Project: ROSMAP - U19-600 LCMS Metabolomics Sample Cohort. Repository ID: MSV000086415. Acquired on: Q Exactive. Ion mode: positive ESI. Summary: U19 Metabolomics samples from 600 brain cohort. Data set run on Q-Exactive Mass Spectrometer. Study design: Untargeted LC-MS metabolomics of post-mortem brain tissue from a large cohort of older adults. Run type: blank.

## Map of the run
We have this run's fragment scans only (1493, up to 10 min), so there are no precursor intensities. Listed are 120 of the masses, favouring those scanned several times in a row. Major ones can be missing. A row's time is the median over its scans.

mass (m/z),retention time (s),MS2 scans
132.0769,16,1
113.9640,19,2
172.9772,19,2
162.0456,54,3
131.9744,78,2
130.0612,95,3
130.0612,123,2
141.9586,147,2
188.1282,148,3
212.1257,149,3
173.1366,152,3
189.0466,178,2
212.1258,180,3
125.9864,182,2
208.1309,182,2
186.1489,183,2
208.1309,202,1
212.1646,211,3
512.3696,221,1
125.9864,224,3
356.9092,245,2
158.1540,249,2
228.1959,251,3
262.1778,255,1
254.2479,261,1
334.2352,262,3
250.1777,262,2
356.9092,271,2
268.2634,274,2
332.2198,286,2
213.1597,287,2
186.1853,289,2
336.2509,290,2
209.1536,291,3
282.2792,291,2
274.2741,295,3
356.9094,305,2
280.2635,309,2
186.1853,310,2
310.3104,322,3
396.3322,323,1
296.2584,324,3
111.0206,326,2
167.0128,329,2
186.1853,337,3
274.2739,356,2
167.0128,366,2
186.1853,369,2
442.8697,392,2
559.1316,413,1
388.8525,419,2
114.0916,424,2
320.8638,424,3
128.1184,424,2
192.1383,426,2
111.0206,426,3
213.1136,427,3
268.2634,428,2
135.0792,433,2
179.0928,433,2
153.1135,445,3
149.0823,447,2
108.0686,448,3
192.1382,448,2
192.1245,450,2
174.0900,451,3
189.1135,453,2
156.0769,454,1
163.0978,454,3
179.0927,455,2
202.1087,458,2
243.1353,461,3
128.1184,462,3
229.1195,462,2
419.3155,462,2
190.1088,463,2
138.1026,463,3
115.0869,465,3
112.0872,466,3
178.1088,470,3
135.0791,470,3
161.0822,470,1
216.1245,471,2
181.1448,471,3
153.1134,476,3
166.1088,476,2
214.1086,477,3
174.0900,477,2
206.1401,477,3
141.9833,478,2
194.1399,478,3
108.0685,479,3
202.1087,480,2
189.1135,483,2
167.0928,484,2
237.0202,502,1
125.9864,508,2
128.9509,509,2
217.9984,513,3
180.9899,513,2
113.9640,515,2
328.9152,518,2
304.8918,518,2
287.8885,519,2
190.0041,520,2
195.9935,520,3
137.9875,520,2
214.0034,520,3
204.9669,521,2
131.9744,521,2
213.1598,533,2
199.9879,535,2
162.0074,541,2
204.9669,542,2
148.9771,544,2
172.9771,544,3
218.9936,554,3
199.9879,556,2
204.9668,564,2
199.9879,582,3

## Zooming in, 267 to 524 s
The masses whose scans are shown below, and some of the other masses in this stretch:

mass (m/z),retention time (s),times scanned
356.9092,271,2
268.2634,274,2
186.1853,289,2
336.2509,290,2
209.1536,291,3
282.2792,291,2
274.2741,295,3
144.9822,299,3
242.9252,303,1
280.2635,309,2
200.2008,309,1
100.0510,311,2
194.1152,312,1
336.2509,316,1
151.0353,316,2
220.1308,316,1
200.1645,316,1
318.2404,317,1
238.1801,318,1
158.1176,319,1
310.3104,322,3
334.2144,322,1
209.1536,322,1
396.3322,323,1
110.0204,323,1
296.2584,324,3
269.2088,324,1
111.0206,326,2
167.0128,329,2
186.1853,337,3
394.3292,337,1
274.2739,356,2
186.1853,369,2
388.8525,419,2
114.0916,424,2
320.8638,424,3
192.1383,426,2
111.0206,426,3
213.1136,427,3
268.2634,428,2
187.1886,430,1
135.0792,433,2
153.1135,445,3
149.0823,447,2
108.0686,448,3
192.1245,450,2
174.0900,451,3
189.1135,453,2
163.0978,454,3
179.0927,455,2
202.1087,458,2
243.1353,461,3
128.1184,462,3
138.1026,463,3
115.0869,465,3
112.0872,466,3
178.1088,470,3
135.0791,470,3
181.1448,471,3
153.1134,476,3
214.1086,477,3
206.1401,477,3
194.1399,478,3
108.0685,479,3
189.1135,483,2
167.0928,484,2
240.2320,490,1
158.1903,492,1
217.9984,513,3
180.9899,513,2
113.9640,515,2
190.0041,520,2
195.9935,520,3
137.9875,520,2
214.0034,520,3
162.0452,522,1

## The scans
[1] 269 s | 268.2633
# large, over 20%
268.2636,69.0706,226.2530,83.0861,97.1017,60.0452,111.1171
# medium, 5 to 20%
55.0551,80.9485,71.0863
Ion formula probably C17H34NO+. (p = 0.88).
Assigned peaks:
  m/z 268.2636 C17H34NO+ (precursor)
  m/z 226.2530 C15H32N+
  m/z 111.1171 C8H15+
  m/z 97.1017 C7H13+
  m/z 83.0861 C6H11+
  m/z 71.0863 C5H11+
  m/z 69.0706 C5H9+
  m/z 60.0452 C2H6NO+
  m/z 55.0551 C4H7+

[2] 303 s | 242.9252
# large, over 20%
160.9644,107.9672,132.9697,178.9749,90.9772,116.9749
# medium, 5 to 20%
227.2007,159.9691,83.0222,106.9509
No annotation.

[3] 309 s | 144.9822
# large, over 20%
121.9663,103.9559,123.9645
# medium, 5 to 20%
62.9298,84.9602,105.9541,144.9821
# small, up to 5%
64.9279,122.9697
Reads as inorganic or metal-containing ion. (p = 0.80)

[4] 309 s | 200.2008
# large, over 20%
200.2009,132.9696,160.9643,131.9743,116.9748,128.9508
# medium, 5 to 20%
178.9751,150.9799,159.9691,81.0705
Ion formula C12H26NO+; adduct and structure open. This scan alone may not settle the call. Much of the strong signal is not assigned to this ion.

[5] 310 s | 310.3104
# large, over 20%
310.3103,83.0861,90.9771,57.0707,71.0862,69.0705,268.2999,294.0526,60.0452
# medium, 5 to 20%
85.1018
Ion formula probably C20H40NO+. (p = 0.84).
Assigned peaks:
  m/z 310.3103 C20H40NO+ (precursor)
  m/z 268.2999 C18H38N+
  m/z 85.1018 C6H13+
  m/z 83.0861 C6H11+
  m/z 71.0862 C5H11+
  m/z 69.0705 C5H9+
  m/z 60.0452 C2H6NO+
  m/z 57.0707 C4H9+

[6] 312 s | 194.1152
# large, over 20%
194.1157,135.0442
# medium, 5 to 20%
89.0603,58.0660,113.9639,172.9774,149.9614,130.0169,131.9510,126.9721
Reads as inorganic or metal-containing ion. This scan alone may not settle the call. (p = 0.77)

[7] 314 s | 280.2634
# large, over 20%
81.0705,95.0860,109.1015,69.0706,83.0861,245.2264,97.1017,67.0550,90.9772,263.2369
Tentatively the lipid FA 18:2 amide (C18H33NO, [M+H]+). (p = 0.66).
Assigned peaks:
  m/z 263.2369 C18H31O+
  m/z 245.2264 C18H29+
  m/z 109.1015 C8H13+
  m/z 97.1017 C7H13+
  m/z 95.0860 C7H11+
  m/z 83.0861 C6H11+
  m/z 81.0705 C6H9+
  m/z 69.0706 C5H9+
  m/z 67.0550 C5H7+

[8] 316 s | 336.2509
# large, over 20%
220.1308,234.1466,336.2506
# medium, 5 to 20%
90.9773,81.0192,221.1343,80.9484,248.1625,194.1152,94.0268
Likely formula C18H35NO3 ([M+Na]+, ion C18H35NNaO3+). This scan alone may not settle the call. (p = 0.87).
Assigned peaks:
  m/z 336.2506 C18H35NNaO3+ (precursor)
  m/z 248.1625 C13H23NNaO2+
  m/z 234.1466 C12H21NNaO2+
  m/z 220.1308 C11H19NNaO2+
  m/z 194.1152 C9H17NNaO2+
  m/z 94.0268 C3H5NNaO+

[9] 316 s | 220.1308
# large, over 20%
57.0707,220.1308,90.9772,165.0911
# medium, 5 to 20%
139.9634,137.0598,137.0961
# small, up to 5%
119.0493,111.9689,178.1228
Reads as inorganic or metal-containing ion. This scan alone may not settle the call. (p = 0.78)

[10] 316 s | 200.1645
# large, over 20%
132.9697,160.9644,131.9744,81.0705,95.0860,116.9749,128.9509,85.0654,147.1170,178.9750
Ion formula probably C11H22NO2+. Much of the strong signal is not assigned to this ion.

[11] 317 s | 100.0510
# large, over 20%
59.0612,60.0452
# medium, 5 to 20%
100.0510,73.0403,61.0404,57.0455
Mass differences fit HCN to 73.0403. Fragments with one fitting formula: 73.0403 C2H5N2O+.

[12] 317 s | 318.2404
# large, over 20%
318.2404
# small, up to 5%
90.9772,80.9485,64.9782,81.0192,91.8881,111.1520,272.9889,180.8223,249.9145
Ion formula C18H33NNaO2+; adduct and structure open. Another ion of the same compound would help confirm this.

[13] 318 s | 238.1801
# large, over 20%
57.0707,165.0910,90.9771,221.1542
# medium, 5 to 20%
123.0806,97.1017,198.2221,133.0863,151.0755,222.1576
Tentatively 2,6-Di-tert-butyl-1,4-benzoquinone, CC(C)(C)C1=CC(=O)C=C(C(C)(C)C)C1=O (C14H20O2, [M+NH4]+). (p = 0.59).
Assigned peaks:
  m/z 221.1542 C14H21O2+
  m/z 165.0910 C10H13O2+
  m/z 151.0755 C9H11O2+
  m/z 123.0806 C8H11O+
  m/z 97.1017 C7H13+
  m/z 57.0707 C4H9+
Ranked candidates for C14H20O2 [M+NH4]+:
  2,6-Di-tert-butyl-1,4-benzoquinone, CC(C)(C)C1=CC(=O)C=C(C(C)(C)C)C1=O 0.59
  CC(C)(C)C1=CC(=O)C(C(C)(C)C)=CC1=O 0.12
  something else 0.29

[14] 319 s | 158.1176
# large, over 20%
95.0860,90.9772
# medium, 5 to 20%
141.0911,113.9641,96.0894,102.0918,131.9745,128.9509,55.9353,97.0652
Likely formula C8H12O2 ([M+NH4]+, ion C8H16NO2+). (p = 0.85).
Assigned peaks:
  m/z 141.0911 C8H13O2+
  m/z 97.0652 C6H9O+
  m/z 95.0860 C7H11+

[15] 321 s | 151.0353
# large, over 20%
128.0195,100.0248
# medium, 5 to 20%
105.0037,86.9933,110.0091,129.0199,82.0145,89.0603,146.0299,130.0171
Reads as magnesium adduct ion (MgC5H7N2O2+). (p = 0.79)

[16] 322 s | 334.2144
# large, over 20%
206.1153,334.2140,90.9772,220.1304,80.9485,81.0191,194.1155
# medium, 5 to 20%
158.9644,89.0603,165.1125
Ion formula C18H33KNO2+; adduct and structure open. Another ion of the same compound would help confirm this. Much of the strong signal is not assigned to this ion.

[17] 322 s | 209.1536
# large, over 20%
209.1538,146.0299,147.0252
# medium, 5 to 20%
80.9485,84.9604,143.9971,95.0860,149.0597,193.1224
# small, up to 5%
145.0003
Ion formula probably C13H21O2+. This scan alone may not settle the call.

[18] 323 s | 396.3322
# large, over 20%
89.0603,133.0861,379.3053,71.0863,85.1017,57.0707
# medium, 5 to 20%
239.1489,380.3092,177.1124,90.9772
[M+NH4]+ of C20H42O6; a weak lead is 2-[2-[2-[2-(2-decoxyethoxy)ethoxy]ethoxy]ethoxy]ethanol, CCCCCCCCCCOCCOCCOCCOCCOCCO or something close to it. (p = 0.51). Likely class: Organooxygen compounds.
Assigned peaks:
  m/z 239.1489 C10H23O6+
  m/z 177.1124 C8H17O4+
  m/z 133.0861 C6H13O3+
  m/z 89.0603 C4H9O2+
  m/z 85.1017 C6H13+
  m/z 71.0863 C5H11+
  m/z 57.0707 C4H9+

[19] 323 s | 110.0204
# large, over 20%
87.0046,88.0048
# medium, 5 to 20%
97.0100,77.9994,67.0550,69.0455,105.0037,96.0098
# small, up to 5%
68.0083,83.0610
Reads as inorganic or metal-containing ion. (p = 0.91)

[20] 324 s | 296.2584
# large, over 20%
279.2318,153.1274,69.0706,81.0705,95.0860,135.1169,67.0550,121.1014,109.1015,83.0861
Likely formula C18H33NO2 ([M+H]+, ion C18H34NO2+). (p = 0.72).
Assigned peaks:
  m/z 279.2318 C18H31O2+
  m/z 153.1274 C10H17O+
  m/z 135.1169 C10H15+
  m/z 121.1014 C9H13+
  m/z 109.1015 C8H13+
  m/z 95.0860 C7H11+
  m/z 83.0861 C6H11+
  m/z 81.0705 C6H9+
  m/z 69.0706 C5H9+
  m/z 67.0550 C5H7+

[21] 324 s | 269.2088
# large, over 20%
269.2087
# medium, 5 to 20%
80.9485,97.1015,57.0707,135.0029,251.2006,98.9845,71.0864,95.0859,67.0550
Ion formula C14H30NaO3+; adduct and structure open. Another ion of the same compound would help confirm this.

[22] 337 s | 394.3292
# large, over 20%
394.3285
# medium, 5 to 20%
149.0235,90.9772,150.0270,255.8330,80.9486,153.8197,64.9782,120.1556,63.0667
Ion formula probably C22H45NNaO3+. Another ion of the same compound would help confirm this.

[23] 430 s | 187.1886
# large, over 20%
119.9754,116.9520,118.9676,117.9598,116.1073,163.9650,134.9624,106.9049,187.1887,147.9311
Unassigned.

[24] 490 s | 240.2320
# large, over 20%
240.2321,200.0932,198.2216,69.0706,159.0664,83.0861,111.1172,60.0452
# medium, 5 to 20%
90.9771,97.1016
Ion formula C15H30NO+; adduct and structure open.

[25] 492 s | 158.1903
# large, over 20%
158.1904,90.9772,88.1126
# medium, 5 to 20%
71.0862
Ion formula C10H24N+; adduct and structure open. This scan alone may not settle the call.

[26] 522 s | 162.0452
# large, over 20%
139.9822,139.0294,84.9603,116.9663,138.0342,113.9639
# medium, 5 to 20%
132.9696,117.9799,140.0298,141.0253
Unassigned.

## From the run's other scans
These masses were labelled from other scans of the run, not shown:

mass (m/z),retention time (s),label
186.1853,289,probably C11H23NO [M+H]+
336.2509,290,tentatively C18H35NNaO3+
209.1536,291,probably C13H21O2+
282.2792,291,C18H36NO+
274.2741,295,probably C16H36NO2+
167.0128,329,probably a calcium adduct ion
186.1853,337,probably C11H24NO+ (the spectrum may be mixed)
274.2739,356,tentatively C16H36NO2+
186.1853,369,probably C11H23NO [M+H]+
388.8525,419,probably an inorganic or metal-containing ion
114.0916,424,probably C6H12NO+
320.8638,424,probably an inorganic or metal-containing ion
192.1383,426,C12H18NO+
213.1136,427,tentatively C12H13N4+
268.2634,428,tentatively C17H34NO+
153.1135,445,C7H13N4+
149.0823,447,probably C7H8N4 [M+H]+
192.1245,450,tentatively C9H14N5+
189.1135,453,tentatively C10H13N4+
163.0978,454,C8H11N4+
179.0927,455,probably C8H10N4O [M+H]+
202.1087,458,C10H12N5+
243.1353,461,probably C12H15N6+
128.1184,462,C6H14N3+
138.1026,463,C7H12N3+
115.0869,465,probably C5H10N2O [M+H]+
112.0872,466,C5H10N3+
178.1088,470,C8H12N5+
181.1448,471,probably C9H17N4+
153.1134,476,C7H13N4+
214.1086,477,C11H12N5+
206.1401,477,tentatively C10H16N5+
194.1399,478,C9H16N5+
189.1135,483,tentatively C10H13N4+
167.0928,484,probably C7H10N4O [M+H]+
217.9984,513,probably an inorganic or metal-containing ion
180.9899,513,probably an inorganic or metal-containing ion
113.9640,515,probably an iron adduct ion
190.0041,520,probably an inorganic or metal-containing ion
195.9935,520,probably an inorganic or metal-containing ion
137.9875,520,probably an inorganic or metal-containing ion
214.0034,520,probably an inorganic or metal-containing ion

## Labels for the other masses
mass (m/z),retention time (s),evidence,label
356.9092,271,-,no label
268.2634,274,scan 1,tentatively C17H34NO+
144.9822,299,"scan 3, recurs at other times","probably an inorganic or metal-containing ion (perhaps background, or a peak's tail)"
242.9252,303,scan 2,no label
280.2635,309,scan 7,"tentatively FA 18:2 amide, C18H33NO [M+H]+"
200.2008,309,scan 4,probably C12H26NO+ (the spectrum may be mixed)
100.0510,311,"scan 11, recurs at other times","no label (perhaps background, or a peak's tail)"
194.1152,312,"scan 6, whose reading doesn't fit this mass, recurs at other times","no label (perhaps background, or a peak's tail)"
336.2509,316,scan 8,probably C18H35NO3 [M+Na]+
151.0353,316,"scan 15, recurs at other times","probably a magnesium adduct ion (perhaps background, or a peak's tail)"
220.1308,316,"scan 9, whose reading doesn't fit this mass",no label
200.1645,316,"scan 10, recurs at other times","tentatively C11H22NO2+ (the spectrum may be mixed) (perhaps background, or a peak's tail)"
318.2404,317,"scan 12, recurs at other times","probably C18H33NNaO2+ (perhaps background, or a peak's tail)"
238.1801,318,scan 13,"tentatively 2,6-Di-tert-butyl-1,4-benzoquinone, C14H20O2 [M+NH4]+, usually a lab contaminant"
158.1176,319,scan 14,probably C8H12O2 [M+NH4]+
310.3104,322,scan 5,tentatively C20H40NO+
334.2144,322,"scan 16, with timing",probably [M+K]+ of the molecule that gives 296.2584 (C18H33NO2)
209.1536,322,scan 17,tentatively C13H21O2+
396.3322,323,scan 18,"tentatively 2-[2-[2-[2-(2-decoxyethoxy)ethoxy]ethoxy]ethoxy]ethanol or an isomer, C20H42O6 [M+NH4]+, usually a lab contaminant"
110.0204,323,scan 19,probably an inorganic or metal-containing ion
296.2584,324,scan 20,probably C18H33NO2 [M+H]+
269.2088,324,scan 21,probably C14H30NaO3+
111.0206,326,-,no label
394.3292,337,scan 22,tentatively C22H45NNaO3+
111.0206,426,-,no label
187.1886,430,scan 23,no label
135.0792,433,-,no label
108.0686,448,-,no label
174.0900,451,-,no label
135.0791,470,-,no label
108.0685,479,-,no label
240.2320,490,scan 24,probably C15H30NO+
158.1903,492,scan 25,probably C10H24N+
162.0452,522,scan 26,no label

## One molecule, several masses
- At 324 s, 2 masses probably come from one molecule, C18H33NO2: 296.2584 [M+H]+ and 334.2144 [M+K]+.